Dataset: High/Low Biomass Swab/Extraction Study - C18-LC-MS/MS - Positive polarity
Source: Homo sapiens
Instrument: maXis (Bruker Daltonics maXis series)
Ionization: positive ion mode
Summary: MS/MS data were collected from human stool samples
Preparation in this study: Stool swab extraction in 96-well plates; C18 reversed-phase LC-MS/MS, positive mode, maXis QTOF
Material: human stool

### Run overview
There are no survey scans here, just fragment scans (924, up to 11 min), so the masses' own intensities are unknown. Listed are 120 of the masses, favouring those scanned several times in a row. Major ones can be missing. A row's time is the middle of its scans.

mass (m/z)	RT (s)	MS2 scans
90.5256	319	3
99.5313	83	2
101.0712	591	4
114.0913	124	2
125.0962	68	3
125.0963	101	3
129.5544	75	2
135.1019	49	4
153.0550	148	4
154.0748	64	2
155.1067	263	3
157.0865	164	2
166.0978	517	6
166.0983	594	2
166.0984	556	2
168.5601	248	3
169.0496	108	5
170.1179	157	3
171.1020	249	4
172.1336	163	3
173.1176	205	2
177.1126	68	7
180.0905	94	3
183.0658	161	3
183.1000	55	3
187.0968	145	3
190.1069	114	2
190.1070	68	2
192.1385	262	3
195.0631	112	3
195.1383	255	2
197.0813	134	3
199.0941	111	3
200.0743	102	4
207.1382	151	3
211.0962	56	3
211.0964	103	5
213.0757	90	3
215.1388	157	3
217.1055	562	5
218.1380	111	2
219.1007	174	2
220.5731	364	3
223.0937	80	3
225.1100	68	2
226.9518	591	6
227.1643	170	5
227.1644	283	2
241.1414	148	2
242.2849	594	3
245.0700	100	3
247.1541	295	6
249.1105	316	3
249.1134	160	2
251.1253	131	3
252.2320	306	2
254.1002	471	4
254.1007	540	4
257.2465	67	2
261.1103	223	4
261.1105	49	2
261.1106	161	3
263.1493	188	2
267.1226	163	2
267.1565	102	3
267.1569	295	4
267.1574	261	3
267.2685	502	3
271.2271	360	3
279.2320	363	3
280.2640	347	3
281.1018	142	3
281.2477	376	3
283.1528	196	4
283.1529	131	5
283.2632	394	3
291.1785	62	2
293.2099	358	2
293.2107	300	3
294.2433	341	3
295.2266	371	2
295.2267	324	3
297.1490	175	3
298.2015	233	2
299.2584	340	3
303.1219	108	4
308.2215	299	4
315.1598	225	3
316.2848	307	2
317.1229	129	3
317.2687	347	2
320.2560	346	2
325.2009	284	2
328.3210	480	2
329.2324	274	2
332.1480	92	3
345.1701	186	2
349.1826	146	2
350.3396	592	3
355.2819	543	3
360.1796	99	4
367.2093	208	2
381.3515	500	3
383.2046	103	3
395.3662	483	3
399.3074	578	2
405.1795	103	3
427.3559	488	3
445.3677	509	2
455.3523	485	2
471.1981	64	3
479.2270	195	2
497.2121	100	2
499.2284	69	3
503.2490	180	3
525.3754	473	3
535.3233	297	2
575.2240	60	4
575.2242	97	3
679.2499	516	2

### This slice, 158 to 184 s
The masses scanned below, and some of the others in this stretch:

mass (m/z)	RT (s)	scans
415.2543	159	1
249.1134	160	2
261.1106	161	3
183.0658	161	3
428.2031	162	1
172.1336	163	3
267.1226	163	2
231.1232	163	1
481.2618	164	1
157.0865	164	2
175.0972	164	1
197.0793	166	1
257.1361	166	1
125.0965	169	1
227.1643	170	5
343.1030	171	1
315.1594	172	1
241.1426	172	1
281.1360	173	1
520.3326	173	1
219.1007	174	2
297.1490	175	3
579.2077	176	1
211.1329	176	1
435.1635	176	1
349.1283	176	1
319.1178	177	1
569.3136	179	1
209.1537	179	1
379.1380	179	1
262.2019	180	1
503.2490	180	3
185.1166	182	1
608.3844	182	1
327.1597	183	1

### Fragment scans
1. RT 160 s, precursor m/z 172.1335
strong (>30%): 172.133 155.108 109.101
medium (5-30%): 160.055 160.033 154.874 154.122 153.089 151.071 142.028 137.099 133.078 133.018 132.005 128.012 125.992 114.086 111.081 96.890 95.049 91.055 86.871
Composition C9H18NO2+; not identified further. Possibly formed in the source. Confidence 0.97.

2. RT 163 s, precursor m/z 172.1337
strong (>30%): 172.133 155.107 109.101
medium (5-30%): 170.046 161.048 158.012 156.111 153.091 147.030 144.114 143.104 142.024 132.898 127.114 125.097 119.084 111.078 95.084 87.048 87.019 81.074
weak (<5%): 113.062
Composition C9H18NO2+; not identified further. Confidence 0.97.

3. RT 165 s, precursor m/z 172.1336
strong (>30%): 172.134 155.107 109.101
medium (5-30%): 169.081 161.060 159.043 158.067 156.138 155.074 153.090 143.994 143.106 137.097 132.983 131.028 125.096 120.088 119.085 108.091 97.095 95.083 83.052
Composition C9H18NO2+; not identified further. Confidence 0.97.

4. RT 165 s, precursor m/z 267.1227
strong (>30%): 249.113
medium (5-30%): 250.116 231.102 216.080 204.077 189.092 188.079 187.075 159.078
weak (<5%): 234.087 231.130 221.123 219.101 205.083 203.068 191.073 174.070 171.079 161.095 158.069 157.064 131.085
Likely formula C14H18O5 ([M+H]+, ion C14H19O5+). Confidence 0.93.

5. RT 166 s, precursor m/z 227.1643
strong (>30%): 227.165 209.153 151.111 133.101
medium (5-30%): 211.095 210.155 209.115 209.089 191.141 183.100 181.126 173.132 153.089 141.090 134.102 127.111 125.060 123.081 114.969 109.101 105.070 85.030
Composition C13H23O3+; not identified further. Confidence 0.98.

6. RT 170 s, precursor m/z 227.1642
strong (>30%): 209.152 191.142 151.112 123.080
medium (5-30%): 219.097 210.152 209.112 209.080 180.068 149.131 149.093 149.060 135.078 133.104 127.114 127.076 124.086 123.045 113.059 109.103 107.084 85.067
Composition C13H23O3+; not identified further. Confidence 0.95.

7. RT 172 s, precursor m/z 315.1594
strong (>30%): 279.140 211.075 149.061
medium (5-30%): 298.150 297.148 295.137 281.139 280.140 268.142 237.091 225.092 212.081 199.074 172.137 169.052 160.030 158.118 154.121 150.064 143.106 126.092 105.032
Composition C19H23O4+; not identified further. Confidence 0.97.

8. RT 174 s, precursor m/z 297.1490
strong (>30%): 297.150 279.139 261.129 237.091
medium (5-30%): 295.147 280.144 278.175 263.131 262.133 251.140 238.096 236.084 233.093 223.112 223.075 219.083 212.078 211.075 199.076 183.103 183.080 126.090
Composition C19H21O3+; not identified further. Confidence 1.00.

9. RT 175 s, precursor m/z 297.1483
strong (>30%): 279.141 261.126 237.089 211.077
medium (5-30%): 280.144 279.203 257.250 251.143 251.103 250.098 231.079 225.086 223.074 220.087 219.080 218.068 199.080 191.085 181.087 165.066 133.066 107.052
Mass differences fit 2 H2O to 261.126, CH2O2 to 251.143. Likely formula C19H20O3 ([M+H]+, ion C19H21O3+).

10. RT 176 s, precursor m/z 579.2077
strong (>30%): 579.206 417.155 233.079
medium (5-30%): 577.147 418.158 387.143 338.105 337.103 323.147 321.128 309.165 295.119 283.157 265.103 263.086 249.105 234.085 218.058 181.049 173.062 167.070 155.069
Mass differences fit C6H10O5 to 417.155. Best ion formula, uncertain: C28H35O13+. Confidence 0.53.
Structure candidates for C28H34O13 [M+H]+, most likely first:
COc1cc(C2OCC3C(c4cc(OC)c5c(c4)OCO5)OCC23)cc(OC2OC(CO)C(O)C(O)C2O)c1OC, p=15%
8-Hydroxypinoresinol-acetat, COc1cc(C2OCC3(OC(C)=O)C(c4ccc(OC5OC(CO)C(O)C(O)C5O)c(OC)c4)OCC23)ccc1O, p=3%
COc1cc(C2OCC3C(c4ccc5c(c4)OCO5)OCC23)c(OC2OC(CO)C(O)C(O)C2O)c(OC)c1OC, p=3%
other, p=79%

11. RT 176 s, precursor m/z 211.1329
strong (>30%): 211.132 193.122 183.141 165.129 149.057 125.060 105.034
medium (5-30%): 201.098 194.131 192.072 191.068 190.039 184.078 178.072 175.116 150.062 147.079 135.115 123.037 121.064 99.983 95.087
Mass differences fit H2O to 193.122. Composition C12H19O3+; not identified further. Some main peaks are unassigned, so the spectrum may be mixed.

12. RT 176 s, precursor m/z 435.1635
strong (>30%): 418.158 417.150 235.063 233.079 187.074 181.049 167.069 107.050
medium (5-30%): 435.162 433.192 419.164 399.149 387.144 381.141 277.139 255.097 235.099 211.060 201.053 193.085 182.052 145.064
Mass differences fit H2O to 417.150, C6H12O6 to 255.097.

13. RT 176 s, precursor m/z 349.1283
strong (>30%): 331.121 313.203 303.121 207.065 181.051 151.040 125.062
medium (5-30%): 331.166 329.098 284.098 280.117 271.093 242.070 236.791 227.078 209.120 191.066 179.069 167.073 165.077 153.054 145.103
Mass differences fit CH2O2 to 303.121. Likely formula C18H20O7 ([M+H]+, ion C18H21O7+). Some main peaks are unassigned, so the spectrum may be mixed.

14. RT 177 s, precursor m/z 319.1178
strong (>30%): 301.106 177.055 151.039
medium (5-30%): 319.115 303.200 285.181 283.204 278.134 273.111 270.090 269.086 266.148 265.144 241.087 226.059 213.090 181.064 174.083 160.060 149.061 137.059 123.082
Likely formula C17H18O6 ([M+H]+, ion C17H19O6+). Confidence 0.72.

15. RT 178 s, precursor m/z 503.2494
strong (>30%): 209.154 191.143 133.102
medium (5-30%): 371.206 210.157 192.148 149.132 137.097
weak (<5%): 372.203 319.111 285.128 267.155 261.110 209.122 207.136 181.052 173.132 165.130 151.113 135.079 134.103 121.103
Likely formula C24H38O11 ([M+H]+, ion C24H39O11+). Confidence 0.95. Class: Fatty Acyls.
Structure candidates for C24H38O11 [M+H]+, most likely first:
CC1=C(C=CC(C)OC2OC(COC3OCC(O)C(O)C3O)C(O)C(O)C2O)C(C)(C)CC(=O)C1, p=25%
CC1=CC(=O)CC(C)(C)C1C=CC(C)OC1OC(COC2OC(CO)C(O)C2O)C(O)C(O)C1O, p=7%
CC1=C(C=CC(C)OC2OC(CO)C(O)C(O)C2OC2OCC(O)(CO)C2O)C(C)(C)CC(=O)C1, p=5%
3-Oxo-alpha-ionol 9-[apiosyl-(1->6)-glucoside], CC1=CC(=O)CC(C)(C)C1C=CC(C)OC1OC(COC2OCC(O)(CO)C2O)C(O)C(O)C1O, p=3%
other, p=60%

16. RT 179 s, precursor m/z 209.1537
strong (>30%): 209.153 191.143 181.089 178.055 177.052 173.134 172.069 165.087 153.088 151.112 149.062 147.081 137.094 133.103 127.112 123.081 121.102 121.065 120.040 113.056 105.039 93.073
Mass differences fit H2O to 191.143. Best ion formula, uncertain: C13H21O2+. Possibly formed in the source. Some main peaks are unassigned, so the spectrum may be mixed.

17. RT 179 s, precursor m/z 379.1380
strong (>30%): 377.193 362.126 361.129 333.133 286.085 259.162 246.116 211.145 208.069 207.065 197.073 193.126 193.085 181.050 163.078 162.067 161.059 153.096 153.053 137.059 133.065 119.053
Mass differences fit H2O to 361.129, CH2O2 to 333.133. Best ion formula, uncertain: C19H23O8+. This scan alone may not settle the call. Confidence 0.77.

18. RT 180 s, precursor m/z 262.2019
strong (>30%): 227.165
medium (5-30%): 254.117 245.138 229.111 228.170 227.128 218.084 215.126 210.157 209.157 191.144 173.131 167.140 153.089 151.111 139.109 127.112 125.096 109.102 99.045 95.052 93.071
Mass differences fit H2O + NH3 to 227.165. Best ion formula, uncertain: C13H28NO4+. This scan alone may not settle the call. Confidence 0.80.

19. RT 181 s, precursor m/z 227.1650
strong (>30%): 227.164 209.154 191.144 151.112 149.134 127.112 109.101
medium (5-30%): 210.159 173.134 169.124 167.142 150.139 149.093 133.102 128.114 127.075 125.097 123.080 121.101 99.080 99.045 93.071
Composition C13H23O3+; not identified further. Confidence 1.00.

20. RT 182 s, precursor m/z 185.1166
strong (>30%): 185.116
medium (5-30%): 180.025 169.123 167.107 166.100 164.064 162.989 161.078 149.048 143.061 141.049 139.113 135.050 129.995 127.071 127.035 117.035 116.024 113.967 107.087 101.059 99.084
Mass differences fit H2O to 167.107. Best ion formula, uncertain: C10H17O3+. Some main peaks are unassigned, so the spectrum may be mixed.

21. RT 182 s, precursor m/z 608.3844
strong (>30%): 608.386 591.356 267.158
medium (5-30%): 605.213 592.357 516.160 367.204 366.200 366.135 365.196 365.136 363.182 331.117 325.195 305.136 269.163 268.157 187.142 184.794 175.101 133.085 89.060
Mass differences fit NH3 to 591.356. Best ion formula, uncertain: C26H58NO14+. Another ion of the same compound would help confirm this. Confidence 0.50.

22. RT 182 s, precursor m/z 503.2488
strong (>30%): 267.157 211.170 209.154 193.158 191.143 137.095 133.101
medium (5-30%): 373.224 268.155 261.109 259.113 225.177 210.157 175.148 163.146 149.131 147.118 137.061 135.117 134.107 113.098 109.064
Likely formula C24H38O11 ([M+H]+, ion C24H39O11+). Confidence 0.90.

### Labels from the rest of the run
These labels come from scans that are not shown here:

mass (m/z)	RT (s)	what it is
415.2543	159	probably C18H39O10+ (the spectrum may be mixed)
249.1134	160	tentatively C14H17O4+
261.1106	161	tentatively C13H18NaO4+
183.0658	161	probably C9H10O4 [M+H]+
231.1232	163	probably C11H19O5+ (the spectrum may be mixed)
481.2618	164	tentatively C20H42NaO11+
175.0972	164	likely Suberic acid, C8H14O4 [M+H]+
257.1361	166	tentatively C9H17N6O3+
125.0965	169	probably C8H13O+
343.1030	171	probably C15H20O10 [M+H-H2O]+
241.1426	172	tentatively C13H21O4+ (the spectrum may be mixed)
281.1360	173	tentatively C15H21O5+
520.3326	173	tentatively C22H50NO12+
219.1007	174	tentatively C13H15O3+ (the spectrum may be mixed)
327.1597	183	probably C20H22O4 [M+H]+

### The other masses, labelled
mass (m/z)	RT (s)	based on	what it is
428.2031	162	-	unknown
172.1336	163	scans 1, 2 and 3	C9H18NO2+
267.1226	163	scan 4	probably C14H18O5 [M+H]+
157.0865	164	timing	probably [M+H-H2O]+ of the molecule that gives 175.0972 (likely Suberic acid)
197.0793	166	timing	probably [M+Na]+ of the molecule that gives 175.0972 (likely Suberic acid)
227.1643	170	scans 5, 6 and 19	C13H23O3+
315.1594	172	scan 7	C19H23O4+
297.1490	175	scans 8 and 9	probably C19H20O3 [M+H]+
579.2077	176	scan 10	tentatively C28H35O13+
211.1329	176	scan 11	probably C12H19O3+ (the spectrum may be mixed)
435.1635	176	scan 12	unknown
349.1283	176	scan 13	probably C18H20O7 [M+H]+ (the spectrum may be mixed)
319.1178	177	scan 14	probably C17H18O6 [M+H]+
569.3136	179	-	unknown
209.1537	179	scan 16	tentatively C13H21O2+ (the spectrum may be mixed)
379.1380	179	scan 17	tentatively C19H23O8+
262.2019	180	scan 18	tentatively C13H28NO4+
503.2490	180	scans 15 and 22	probably C24H38O11 [M+H]+
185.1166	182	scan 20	tentatively C10H17O3+ (the spectrum may be mixed)
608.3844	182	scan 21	tentatively C26H58NO14+

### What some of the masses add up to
- At 164 s, 3 masses probably come from one molecule, likely Suberic acid (C8H14O4): 175.0972 [M+H]+, 197.0793 [M+Na]+ and 157.0865 [M+H-H2O]+.